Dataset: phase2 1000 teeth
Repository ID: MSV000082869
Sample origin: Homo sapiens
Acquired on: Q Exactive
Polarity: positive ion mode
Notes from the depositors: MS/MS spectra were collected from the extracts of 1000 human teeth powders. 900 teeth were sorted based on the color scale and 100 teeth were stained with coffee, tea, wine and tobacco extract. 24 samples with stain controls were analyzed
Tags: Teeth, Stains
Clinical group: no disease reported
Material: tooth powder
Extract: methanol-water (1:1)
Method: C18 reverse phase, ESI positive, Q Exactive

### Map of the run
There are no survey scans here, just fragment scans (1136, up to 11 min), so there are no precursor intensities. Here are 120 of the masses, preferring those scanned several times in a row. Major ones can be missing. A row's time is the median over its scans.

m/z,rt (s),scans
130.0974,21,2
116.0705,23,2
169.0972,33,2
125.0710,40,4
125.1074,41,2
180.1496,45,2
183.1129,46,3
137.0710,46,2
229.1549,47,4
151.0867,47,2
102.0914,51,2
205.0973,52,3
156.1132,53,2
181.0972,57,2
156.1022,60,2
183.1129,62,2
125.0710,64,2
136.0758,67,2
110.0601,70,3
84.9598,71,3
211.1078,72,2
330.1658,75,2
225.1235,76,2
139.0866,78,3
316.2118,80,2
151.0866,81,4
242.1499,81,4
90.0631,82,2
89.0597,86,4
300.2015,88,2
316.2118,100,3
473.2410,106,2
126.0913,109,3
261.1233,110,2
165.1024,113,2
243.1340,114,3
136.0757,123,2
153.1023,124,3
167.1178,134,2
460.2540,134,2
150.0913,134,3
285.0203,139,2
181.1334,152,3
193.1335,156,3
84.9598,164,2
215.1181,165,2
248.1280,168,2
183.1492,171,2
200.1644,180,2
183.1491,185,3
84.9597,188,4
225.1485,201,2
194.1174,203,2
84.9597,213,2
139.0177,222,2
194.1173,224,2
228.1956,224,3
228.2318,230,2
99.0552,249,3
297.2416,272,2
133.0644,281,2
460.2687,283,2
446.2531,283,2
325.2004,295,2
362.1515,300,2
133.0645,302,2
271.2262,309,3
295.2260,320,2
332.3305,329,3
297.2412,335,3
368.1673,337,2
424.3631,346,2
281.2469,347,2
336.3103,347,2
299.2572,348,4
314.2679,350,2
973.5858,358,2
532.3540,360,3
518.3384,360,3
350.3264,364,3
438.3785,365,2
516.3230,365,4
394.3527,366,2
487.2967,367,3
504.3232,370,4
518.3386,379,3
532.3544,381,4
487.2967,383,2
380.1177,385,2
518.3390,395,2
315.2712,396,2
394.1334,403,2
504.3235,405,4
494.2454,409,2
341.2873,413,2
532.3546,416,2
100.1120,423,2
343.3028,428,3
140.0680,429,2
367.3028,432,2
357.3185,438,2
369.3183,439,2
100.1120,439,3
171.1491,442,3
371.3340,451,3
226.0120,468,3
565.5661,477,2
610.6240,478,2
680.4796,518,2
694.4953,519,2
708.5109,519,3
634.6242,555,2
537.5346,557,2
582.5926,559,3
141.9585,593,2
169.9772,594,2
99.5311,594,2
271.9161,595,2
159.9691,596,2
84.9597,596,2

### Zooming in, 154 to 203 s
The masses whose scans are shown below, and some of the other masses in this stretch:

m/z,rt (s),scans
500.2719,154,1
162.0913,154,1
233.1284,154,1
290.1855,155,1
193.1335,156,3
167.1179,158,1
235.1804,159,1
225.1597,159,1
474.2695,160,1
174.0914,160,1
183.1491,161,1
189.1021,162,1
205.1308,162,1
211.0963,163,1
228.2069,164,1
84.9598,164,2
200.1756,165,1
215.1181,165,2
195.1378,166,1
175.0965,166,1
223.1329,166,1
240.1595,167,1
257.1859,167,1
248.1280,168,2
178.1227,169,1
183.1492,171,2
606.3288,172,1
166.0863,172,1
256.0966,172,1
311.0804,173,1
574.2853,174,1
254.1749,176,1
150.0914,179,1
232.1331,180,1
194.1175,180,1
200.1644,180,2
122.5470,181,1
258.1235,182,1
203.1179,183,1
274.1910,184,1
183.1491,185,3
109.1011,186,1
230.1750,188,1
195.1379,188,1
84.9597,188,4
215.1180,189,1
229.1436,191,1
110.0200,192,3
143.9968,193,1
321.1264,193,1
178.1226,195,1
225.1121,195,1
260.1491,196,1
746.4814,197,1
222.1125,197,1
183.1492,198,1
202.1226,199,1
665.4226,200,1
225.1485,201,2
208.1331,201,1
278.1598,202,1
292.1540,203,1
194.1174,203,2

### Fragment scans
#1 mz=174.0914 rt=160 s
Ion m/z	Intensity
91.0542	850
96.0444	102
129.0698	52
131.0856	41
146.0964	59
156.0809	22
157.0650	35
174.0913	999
C11H12NO+; most likely C11H11NO as [M+H]+. No structure assigned. Estimated probability 0.93.
Peaks: 174.0913: precursor; 157.0650: C11H9O+ (loss of NH3); 146.0964: C10H12N+ (loss of CO); 131.0856: C10H11+ (loss of HNCO); 129.0698: C10H9+ (loss of CH3NO); 96.0444: C5H6NO+ (loss of C6H6); 91.0542: C7H7+ (loss of C4H5NO)

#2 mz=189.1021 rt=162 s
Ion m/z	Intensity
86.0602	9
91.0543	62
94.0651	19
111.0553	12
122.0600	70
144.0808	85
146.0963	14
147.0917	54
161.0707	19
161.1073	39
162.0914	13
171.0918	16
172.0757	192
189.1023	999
The ion is C11H13N2O+. Estimated probability 0.99.
Peaks: 189.1023: precursor; 172.0757: C11H10NO+ (loss of NH3); 171.0918: C11H11N2+ (loss of H2O); 162.0914: C10H12NO+ (loss of HCN); 161.1073: C10H13N2+ (loss of CO); 161.0707: C9H9N2O+ (loss of C2H4); 147.0917: C9H11N2+ (loss of C2H2O); 146.0963: C10H12N+ (loss of HNCO); 144.0808: C10H10N+ (loss of CH3NO); 122.0600: C7H8NO+ (loss of C4H5N); 111.0553: C5H7N2O+ (loss of C6H6); 94.0651: C6H8N+ (loss of C5H5NO); 91.0543: C7H7+ (loss of C4H6N2O); 86.0602: C4H8NO+

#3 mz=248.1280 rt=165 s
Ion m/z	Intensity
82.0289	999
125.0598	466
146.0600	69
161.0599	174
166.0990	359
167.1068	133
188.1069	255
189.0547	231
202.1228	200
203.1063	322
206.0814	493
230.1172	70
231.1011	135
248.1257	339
C14H18NO3+; most likely C14H17NO3 as [M+H]+. No structure assigned. Estimated probability 0.95.
Peaks: 248.1257: precursor; 231.1011: C14H15O3+ (loss of NH3); 230.1172: C14H16NO2+ (loss of H2O); 206.0814: C11H12NO3+ (loss of C3H6); 203.1063: C13H15O2+ (loss of CH3NO); 202.1228: C13H16NO+ (loss of CH2O2); 189.0547: C11H9O3+ (loss of C3H9N); 188.1069: C12H14NO+ (loss of C2H4O2); 167.1068: C10H15O2+ (loss of C4H3NO); 166.0990: C10H14O2+•; 161.0599: C10H9O2+ (loss of C4H9NO); 146.0600: C9H8NO+; 125.0598: C7H9O2+; 82.0289: C4H4NO+

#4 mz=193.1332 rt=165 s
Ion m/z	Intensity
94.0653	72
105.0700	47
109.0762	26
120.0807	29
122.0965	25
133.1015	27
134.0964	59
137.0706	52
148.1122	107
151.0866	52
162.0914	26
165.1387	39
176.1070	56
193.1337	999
The ion is C11H17N2O+. Estimated probability 0.97.
Peaks: 193.1337: precursor; 176.1070: C11H14NO+ (loss of NH3); 165.1387: C10H17N2+ (loss of CO); 162.0914: C10H12NO+ (loss of CH5N); 151.0866: C8H11N2O+ (loss of C3H6); 148.1122: C10H14N+ (loss of CH3NO); 137.0706: C7H9N2O+ (loss of C4H8); 134.0964: C9H12N+ (loss of C2H5NO); 133.1015: C10H13+ (loss of CH4N2O); 122.0965: C8H12N+ (loss of C3H5NO); 120.0807: C8H10N+ (loss of C3H7NO); 109.0762: C6H9N2+ (loss of C5H8O); 105.0700: C8H9+ (loss of C3H8N2O); 94.0653: C6H8N+ (loss of C5H9NO)

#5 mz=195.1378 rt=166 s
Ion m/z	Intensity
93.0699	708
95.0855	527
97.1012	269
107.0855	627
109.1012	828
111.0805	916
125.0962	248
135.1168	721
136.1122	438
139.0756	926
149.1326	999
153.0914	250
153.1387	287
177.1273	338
The ion is C12H19O2+. Estimated probability 1.00.
Peaks: 177.1273: C12H17O+ (loss of H2O); 153.0914: C9H13O2+ (loss of C3H6); 149.1326: C11H17+ (loss of CH2O2); 139.0756: C8H11O2+ (loss of C4H8); 135.1168: C10H15+ (loss of C2H4O2); 125.0962: C8H13O+ (loss of C4H6O); 111.0805: C7H11O+ (loss of C5H8O); 109.1012: C8H13+ (loss of C4H6O2); 107.0855: C8H11+ (loss of C4H8O2); 97.1012: C7H13+ (loss of C5H6O2); 95.0855: C7H11+; 93.0699: C7H9+

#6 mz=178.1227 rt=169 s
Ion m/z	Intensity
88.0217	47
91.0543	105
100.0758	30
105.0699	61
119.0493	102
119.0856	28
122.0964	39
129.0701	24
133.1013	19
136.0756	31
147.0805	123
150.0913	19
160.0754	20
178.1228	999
C11H16NO+; most likely C11H15NO as [M+H]+. No structure assigned. Estimated probability 0.79.
Chance of each structure for C11H15NO [M+H]+: 10% N-methyl-4-phenylbutanamide, CNC(=O)CCCc1ccccc1; 90% not listed
Peaks: 178.1228: precursor; 150.0913: C9H12NO+ (loss of C2H4); 147.0805: C10H11O+ (loss of CH5N); 136.0756: C8H10NO+ (loss of C3H6); 133.1013: C10H13+ (loss of CH3NO); 129.0701: C10H9+; 122.0964: C8H12N+ (loss of C3H4O); 119.0856: C9H11+ (loss of C2H5NO); 119.0493: C8H7O+ (loss of C3H9N); 105.0699: C8H9+ (loss of C3H7NO); 100.0758: C5H10NO+ (loss of C6H6); 91.0543: C7H7+ (loss of C4H9NO)

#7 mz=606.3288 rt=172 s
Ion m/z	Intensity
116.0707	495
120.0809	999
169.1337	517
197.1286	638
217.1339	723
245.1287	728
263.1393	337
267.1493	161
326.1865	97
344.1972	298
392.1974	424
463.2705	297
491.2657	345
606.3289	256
C33H44N5O6+; most likely C33H43N5O6 as [M+H]+. No structure assigned. Estimated probability 1.00. Class: Polypeptides.
Chance of each structure for C33H43N5O6 [M+H]+: 22% CC(C)C(N)C(=O)N1CCCC1C(=O)NC(Cc1ccccc1)C(=O)NC(Cc1ccccc1)C(=O)N1CCCC1C(=O)O (in silico); 78% not listed
Peaks: 606.3289: precursor; 491.2657: C28H35N4O4+; 463.2705: C27H35N4O3+; 392.1974: C23H26N3O3+; 344.1972: C19H26N3O3+; 326.1865: C19H24N3O2+; 267.1493: C17H19N2O+; 263.1393: C14H19N2O3+; 245.1287: C14H17N2O2+; 217.1339: C13H17N2O+; 197.1286: C10H17N2O2+; 169.1337: C9H17N2O+; 120.0809: C8H10N+; 116.0707: C5H10NO2+

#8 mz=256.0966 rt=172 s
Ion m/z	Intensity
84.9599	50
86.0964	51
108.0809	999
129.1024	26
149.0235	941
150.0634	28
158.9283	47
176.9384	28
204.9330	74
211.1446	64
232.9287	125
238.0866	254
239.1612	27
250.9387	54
C15H14NO3+; most likely C15H13NO3 as [M+H]+. No structure assigned. Estimated probability 1.00. Class: Benzene and substituted derivatives.
Chance of each structure for C15H13NO3 [M+H]+: 9% N-m-Tolylphthalamic acid, Cc1cccc(NC(=O)c2ccccc2C(=O)O)c1; 5% 2-[(4-methylphenyl)carbamoyl]benzoic acid, Cc1ccc(NC(=O)c2ccccc2C(=O)O)cc1; 86% not listed
Peaks: 238.0866: C15H12NO2+ (loss of H2O); 149.0235: C8H5O3+; 108.0809: C7H10N+

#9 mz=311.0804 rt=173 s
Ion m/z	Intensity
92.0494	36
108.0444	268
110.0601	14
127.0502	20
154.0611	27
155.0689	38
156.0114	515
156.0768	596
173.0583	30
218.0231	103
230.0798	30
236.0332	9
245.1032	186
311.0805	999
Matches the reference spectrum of Sulfadimethoxine. Formula C12H14N4O4S, ion [M+H]+, structure COc1cc(NS(=O)(=O)c2ccc(N)cc2)nc(OC)n1. (Benzene and substituted derivatives).
Peaks: 311.0805: precursor; 245.1032: C12H13N4O2+ (loss of H2O2S); 218.0231: C6H8N3O4S+ (loss of C6H7N); 156.0768: C6H10N3O2+; 156.0114: C6H6NO2S+; 154.0611: C6H8N3O2+; 127.0502: C5H7N2O2+; 110.0601: C6H8NO+; 108.0444: C6H6NO+; 92.0494: C6H6N+

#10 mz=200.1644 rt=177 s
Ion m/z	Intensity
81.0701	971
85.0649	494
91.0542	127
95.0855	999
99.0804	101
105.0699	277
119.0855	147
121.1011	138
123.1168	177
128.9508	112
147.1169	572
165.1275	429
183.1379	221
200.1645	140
The ion is C11H22NO2+. Estimated probability 0.96.
Peaks: 200.1645: precursor; 183.1379: C11H19O2+ (loss of NH3); 165.1275: C11H17O+ (loss of H2O + NH3); 147.1169: C11H15+ (loss of 2 H2O + NH3); 123.1168: C9H15+ (loss of C2H7NO2); 121.1011: C9H13+; 119.0855: C9H11+; 105.0699: C8H9+; 99.0804: C6H11O+; 95.0855: C7H11+; 91.0542: C7H7+; 85.0649: C5H9O+; 81.0701: C6H9+

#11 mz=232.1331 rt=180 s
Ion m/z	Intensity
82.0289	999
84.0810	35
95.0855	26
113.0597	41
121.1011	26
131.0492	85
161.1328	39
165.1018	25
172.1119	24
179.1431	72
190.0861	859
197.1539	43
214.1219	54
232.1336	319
The ion is C14H18NO2+. Estimated probability 0.99.
Peaks: 232.1336: precursor; 214.1219: C14H16NO+ (loss of H2O); 190.0861: C11H12NO2+ (loss of C3H6); 131.0492: C9H7O+; 113.0597: C6H9O2+; 82.0289: C4H4NO+

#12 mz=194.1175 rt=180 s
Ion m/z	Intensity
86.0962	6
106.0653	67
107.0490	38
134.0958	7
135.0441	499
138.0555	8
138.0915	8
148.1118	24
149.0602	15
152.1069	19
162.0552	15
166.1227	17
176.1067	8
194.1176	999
C11H16NO2+; most likely C11H15NO2 as [M+H]+. No structure assigned. Estimated probability 0.83.
Chance of each structure for C11H15NO2 [M+H]+: 13% 2-phenyl-2-(propylamino)acetic acid, CCCNC(C(=O)O)c1ccccc1; 7% 2-phenyl-2-(trimethylazaniumyl)acetate, C[N+](C)(C)C(C(=O)[O-])c1ccccc1; 80% not listed
Peaks: 194.1176: precursor; 148.1118: C10H14N+ (loss of CH2O2); 135.0441: C8H7O2+ (loss of C3H9N); 107.0490: C7H7O+ (loss of C4H9NO); 106.0653: C7H8N+ (loss of C4H8O2)

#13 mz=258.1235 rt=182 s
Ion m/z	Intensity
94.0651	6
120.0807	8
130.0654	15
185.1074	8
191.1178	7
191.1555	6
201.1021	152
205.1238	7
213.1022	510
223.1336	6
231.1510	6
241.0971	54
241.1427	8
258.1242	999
The ion is C14H16N3O2+. Estimated probability 0.99.
Peaks: 258.1242: precursor; 241.0971: C14H13N2O2+ (loss of NH3); 213.1022: C13H13N2O+ (loss of CH3NO); 201.1021: C12H13N2O+ (loss of C2H3NO)

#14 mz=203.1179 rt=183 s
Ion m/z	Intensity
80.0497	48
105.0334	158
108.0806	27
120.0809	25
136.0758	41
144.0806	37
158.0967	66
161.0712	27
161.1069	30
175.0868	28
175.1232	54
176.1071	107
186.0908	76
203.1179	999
The ion is C12H15N2O+. Estimated probability 0.98.
Peaks: 203.1179: precursor; 186.0908: C12H12NO+ (loss of NH3); 176.1071: C11H14NO+ (loss of HCN); 175.1232: C11H15N2+ (loss of CO); 175.0868: C10H11N2O+ (loss of C2H4); 161.1069: C10H13N2+ (loss of C2H2O); 161.0712: C9H9N2O+ (loss of C3H6); 158.0967: C11H12N+ (loss of CH3NO); 144.0806: C10H10N+ (loss of C2H5NO); 136.0758: C8H10NO+ (loss of C4H5N); 120.0809: C8H10N+ (loss of C4H5NO); 108.0806: C7H10N+ (loss of C5H5NO); 105.0334: C7H5O+ (loss of C5H10N2); 80.0497: C5H6N+

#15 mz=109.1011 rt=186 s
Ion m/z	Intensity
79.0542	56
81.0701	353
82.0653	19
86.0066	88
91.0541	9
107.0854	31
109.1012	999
The ion is C8H13+. Estimated probability 1.00.
Chance of each structure for C8H14O [M+H-H2O]+: 7% bicyclo[4.2.0]octan-1-ol, OC12CCCCC1CC2; 3% 1-prop-1-enylcyclopentan-1-ol, CC=CC1(O)CCCC1; 90% not listed
Peaks: 109.1012: precursor; 81.0701: C6H9+ (loss of C2H4); 79.0542: C6H7+ (loss of C2H6)

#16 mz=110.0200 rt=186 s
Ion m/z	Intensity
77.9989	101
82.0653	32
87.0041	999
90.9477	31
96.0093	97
Likely inorganic or metal-containing ion. A better scan would help confirm this. Estimated probability 0.90.

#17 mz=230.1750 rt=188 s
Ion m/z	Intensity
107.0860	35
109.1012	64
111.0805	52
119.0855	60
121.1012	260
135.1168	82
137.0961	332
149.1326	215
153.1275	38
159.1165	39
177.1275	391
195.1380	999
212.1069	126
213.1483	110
C12H24NO3+; most likely C12H20O3 as [M+NH4]+. No structure assigned. Estimated probability 0.97. Class: Lactones.
Peaks: 213.1483: C12H21O3+ (loss of NH3); 195.1380: C12H19O2+ (loss of H2O + NH3); 177.1275: C12H17O+ (loss of 2 H2O + NH3); 149.1326: C11H17+; 137.0961: C9H13O+; 135.1168: C10H15+; 121.1012: C9H13+; 119.0855: C9H11+; 111.0805: C7H11O+; 109.1012: C8H13+

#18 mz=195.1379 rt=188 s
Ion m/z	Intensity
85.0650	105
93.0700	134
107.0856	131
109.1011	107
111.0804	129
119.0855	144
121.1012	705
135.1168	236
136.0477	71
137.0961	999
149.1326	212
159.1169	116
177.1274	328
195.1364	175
Appears at about the same time as scan 17, and together they fit one molecule, C12H20O3, as [M+NH4]+ there and [M+H-H2O]+ here. That would make the ion C12H19O2+.
Peaks: 195.1364: precursor; 177.1274: C12H17O+ (loss of H2O); 159.1169: C12H15+ (loss of 2 H2O); 149.1326: C11H17+ (loss of CH2O2); 137.0961: C9H13O+ (loss of C3H6O); 135.1168: C10H15+ (loss of C2H4O2); 121.1012: C9H13+ (loss of C3H6O2); 119.0855: C9H11+ (loss of C3H8O2); 111.0804: C7H11O+ (loss of C5H8O); 109.1011: C8H13+ (loss of C4H6O2); 107.0856: C8H11+ (loss of C4H8O2); 93.0700: C7H9+; 85.0650: C5H9O+

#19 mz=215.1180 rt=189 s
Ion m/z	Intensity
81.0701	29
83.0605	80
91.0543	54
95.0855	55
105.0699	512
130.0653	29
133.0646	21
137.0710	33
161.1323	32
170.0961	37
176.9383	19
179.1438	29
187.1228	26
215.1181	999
C13H15N2O+; most likely C13H14N2O as [M+H]+. No structure assigned. Estimated probability 0.85.
Peaks: 215.1181: precursor; 187.1228: C12H15N2+ (loss of CO); 170.0961: C12H12N+ (loss of CH3NO); 137.0710: C7H9N2O+ (loss of C6H6); 133.0646: C9H9O+ (loss of C4H6N2); 130.0653: C9H8N+ (loss of C4H7NO); 105.0699: C8H9+; 95.0855: C7H11+; 91.0543: C7H7+; 83.0605: C4H7N2+; 81.0701: C6H9+

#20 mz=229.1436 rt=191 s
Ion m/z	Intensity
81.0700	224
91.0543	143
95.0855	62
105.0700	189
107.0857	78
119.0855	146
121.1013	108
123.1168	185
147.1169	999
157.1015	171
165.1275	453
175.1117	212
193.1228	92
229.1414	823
Tentative: FA 12:2;O2 (C12H20O4, [M+H]+). (fatty acid).
Peaks: 229.1414: precursor; 193.1228: C12H17O2+ (loss of 2 H2O); 175.1117: C12H15O+ (loss of 3 H2O); 165.1275: C11H17O+ (loss of CH2O2 + H2O); 157.1015: C12H13+; 147.1169: C11H15+; 123.1168: C9H15+; 121.1013: C9H13+; 119.0855: C9H11+; 107.0857: C8H11+; 105.0700: C8H9+; 95.0855: C7H11+; 91.0543: C7H7+; 81.0700: C6H9+

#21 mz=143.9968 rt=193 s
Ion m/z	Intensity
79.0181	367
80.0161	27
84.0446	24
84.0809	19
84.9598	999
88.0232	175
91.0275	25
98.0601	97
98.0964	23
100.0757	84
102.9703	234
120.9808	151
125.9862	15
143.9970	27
Probably not a sample metabolite as such: calcium adduct ion, CaC3H6NO3+. Estimated probability 0.58.

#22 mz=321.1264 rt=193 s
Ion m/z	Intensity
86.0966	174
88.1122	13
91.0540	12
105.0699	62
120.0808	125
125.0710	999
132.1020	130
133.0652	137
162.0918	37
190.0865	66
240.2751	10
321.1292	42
Ranked ion formulas (unconfirmed): C16H21N2O3S+, score 0.82; C10H22N2NaO8+, score 0.18. Top candidate: [M+H]+ of C16H20N2O3S. If C16H21N2O3S+: fragments: 190.0865 C11H12NO2+, 133.0652 C9H9O+, 132.1020 C6H14NO2+, 125.0710 C6H9N2O+, 120.0808 C8H10N+, 105.0699 C8H9+, 86.0966 C5H12N+.

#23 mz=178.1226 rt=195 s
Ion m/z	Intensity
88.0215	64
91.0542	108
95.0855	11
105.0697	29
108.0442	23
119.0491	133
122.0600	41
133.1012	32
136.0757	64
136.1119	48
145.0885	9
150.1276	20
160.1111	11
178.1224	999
C11H16NO+; most likely C11H15NO as [M+H]+. No structure assigned. Estimated probability 0.84.
Peaks: 178.1224: precursor; 160.1111: C11H14N+ (loss of H2O); 150.1276: C10H16N+ (loss of CO); 136.1119: C9H14N+ (loss of C2H2O); 136.0757: C8H10NO+ (loss of C3H6); 133.1012: C10H13+ (loss of CH3NO); 122.0600: C7H8NO+ (loss of C4H8); 119.0491: C8H7O+ (loss of C3H9N); 108.0442: C6H6NO+ (loss of C5H10); 105.0697: C8H9+ (loss of C3H7NO); 95.0855: C7H11+ (loss of C4H5NO); 91.0542: C7H7+ (loss of C4H9NO)

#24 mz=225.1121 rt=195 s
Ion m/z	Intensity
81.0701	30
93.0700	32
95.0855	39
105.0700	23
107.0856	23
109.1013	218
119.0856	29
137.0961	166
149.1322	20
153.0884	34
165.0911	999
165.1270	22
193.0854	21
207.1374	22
The ion is C12H17O4+. Estimated probability 1.00.
Peaks: 165.0911: C10H13O2+ (loss of C2H4O2); 137.0961: C9H13O+ (loss of C3H4O3); 109.1013: C8H13+

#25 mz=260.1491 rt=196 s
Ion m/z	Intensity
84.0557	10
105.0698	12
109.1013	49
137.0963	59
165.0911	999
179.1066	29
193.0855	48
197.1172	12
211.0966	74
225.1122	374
The ion is C12H22NO5+. Estimated probability 1.00.
Peaks: 225.1122: C12H17O4+ (loss of H2O + NH3); 211.0966: C11H15O4+; 193.0855: C11H13O3+; 165.0911: C10H13O2+; 137.0963: C9H13O+; 109.1013: C8H13+

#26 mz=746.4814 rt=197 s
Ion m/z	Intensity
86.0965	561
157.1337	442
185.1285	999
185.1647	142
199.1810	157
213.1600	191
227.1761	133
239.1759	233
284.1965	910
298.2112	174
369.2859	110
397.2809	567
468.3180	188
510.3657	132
C38H64N7O8+; most likely C38H63N7O8 as [M+H]+. No structure assigned. Estimated probability 0.99.
Peaks: 510.3657: C26H48N5O5+; 468.3180: C23H42N5O5+; 369.2859: C19H37N4O3+; 284.1965: C14H26N3O3+; 239.1759: C13H23N2O2+; 227.1761: C12H23N2O2+; 213.1600: C11H21N2O2+; 199.1810: C11H23N2O+; 185.1647: C10H21N2O+; 185.1285: C9H17N2O2+; 157.1337: C8H17N2O+; 86.0965: C5H12N+

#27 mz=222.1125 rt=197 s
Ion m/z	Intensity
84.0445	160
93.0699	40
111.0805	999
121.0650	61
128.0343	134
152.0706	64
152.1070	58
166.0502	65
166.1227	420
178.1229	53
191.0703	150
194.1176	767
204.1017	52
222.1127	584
The ion is C12H16NO3+. Estimated probability 1.00.
Peaks: 222.1127: precursor; 204.1017: C12H14NO2+ (loss of H2O); 194.1176: C11H16NO2+ (loss of CO); 191.0703: C11H11O3+ (loss of CH5N); 178.1229: C11H16NO+ (loss of CO2); 166.1227: C10H16NO+ (loss of C2O2); 166.0502: C8H8NO3+ (loss of C4H8); 152.1070: C9H14NO+ (loss of C3H2O2); 152.0706: C8H10NO2+ (loss of C4H6O); 128.0343: C5H6NO3+ (loss of C7H10); 121.0650: C8H9O+; 111.0805: C7H11O+; 84.0445: C4H6NO+

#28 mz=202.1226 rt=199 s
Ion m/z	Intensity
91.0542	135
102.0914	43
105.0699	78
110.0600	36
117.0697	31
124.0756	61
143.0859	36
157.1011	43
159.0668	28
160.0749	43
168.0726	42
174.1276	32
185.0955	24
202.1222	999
The ion is C13H16NO+. Estimated probability 0.98.
Peaks: 202.1222: precursor; 185.0955: C13H13O+ (loss of NH3); 174.1276: C12H16N+ (loss of CO); 160.0749: C10H10NO+ (loss of C3H6); 157.1011: C12H13+ (loss of CH3NO); 143.0859: C11H11+ (loss of C2H5NO); 124.0756: C7H10NO+ (loss of C6H6); 117.0697: C9H9+ (loss of C4H7NO); 110.0600: C6H8NO+ (loss of C7H8); 105.0699: C8H9+ (loss of C5H7NO); 102.0914: C5H12NO+; 91.0542: C7H7+

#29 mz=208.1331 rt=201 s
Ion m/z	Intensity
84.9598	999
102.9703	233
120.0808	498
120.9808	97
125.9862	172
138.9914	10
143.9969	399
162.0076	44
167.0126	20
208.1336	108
Ion formula probably C12H18NO2+. Some main peaks are unassigned, so the spectrum may be mixed.

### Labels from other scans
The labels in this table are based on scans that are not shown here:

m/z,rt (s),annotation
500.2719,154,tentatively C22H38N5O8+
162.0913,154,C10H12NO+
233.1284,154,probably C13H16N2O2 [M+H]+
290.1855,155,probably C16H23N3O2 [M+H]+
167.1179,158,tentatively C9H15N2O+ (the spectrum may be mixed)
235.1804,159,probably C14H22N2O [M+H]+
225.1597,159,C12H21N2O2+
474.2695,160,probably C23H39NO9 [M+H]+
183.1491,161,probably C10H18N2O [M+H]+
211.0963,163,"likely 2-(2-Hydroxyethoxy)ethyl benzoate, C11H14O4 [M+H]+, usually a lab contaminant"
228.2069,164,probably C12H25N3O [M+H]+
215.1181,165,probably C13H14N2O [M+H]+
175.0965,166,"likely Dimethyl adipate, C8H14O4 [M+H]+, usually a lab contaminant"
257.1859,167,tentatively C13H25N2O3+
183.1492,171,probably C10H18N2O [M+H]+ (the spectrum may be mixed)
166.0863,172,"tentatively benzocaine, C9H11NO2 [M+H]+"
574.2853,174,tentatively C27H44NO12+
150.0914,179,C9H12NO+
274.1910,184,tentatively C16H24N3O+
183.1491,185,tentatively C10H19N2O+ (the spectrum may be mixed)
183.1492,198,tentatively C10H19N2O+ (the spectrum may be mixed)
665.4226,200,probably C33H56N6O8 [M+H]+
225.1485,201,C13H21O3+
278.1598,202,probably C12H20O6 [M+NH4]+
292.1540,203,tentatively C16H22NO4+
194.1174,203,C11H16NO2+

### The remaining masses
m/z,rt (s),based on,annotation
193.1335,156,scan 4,C11H17N2O+
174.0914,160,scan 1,probably C11H11NO [M+H]+
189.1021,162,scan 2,C11H13N2O+
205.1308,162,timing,probably [M+Na]+ of the molecule that gives 183.1491 (C10H18N2O)
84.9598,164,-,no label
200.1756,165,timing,probably [M+NH4]+ of the molecule that gives 183.1491 (C10H18N2O)
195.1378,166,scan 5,C12H19O2+
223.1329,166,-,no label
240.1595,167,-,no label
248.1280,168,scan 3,probably C14H17NO3 [M+H]+
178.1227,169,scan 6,probably C11H15NO [M+H]+
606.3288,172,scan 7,probably C33H43N5O6 [M+H]+
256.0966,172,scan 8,probably C15H13NO3 [M+H]+
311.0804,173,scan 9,"putatively Sulfadimethoxine, C12H14N4O4S [M+H]+, often an added standard"
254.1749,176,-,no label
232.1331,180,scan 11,C14H18NO2+
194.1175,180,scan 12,probably C11H15NO2 [M+H]+
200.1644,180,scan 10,C11H22NO2+
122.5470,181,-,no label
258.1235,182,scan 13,C14H16N3O2+
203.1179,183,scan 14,C12H15N2O+
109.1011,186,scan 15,C8H13+
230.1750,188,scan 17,probably C12H20O3 [M+NH4]+
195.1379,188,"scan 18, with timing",probably [M+H-H2O]+ of the molecule that gives 230.1750 (C12H20O3)
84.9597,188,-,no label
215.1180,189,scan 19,probably C13H14N2O [M+H]+
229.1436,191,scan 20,"tentatively FA 12:2;O2 or an isomer, C12H20O4 [M+H]+"
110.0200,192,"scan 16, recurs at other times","probably an inorganic or metal-containing ion (perhaps background, or a peak's tail)"
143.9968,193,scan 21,probably a calcium adduct ion
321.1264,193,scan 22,no label
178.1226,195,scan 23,probably C11H15NO [M+H]+
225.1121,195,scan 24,C12H17O4+
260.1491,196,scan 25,C12H22NO5+
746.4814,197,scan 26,probably C38H63N7O8 [M+H]+
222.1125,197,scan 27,C12H16NO3+
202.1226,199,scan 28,C13H16NO+
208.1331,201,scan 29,tentatively C12H18NO2+ (the spectrum may be mixed)

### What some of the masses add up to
- At 161 s, 3 masses probably come from one molecule, C10H18N2O: 183.1491 [M+H]+, 205.1308 [M+Na]+ and 200.1756 [M+NH4]+.
- At 188 s, 2 masses probably come from one molecule, C12H20O3: 230.1750 [M+NH4]+ and 195.1379 [M+H-H2O]+.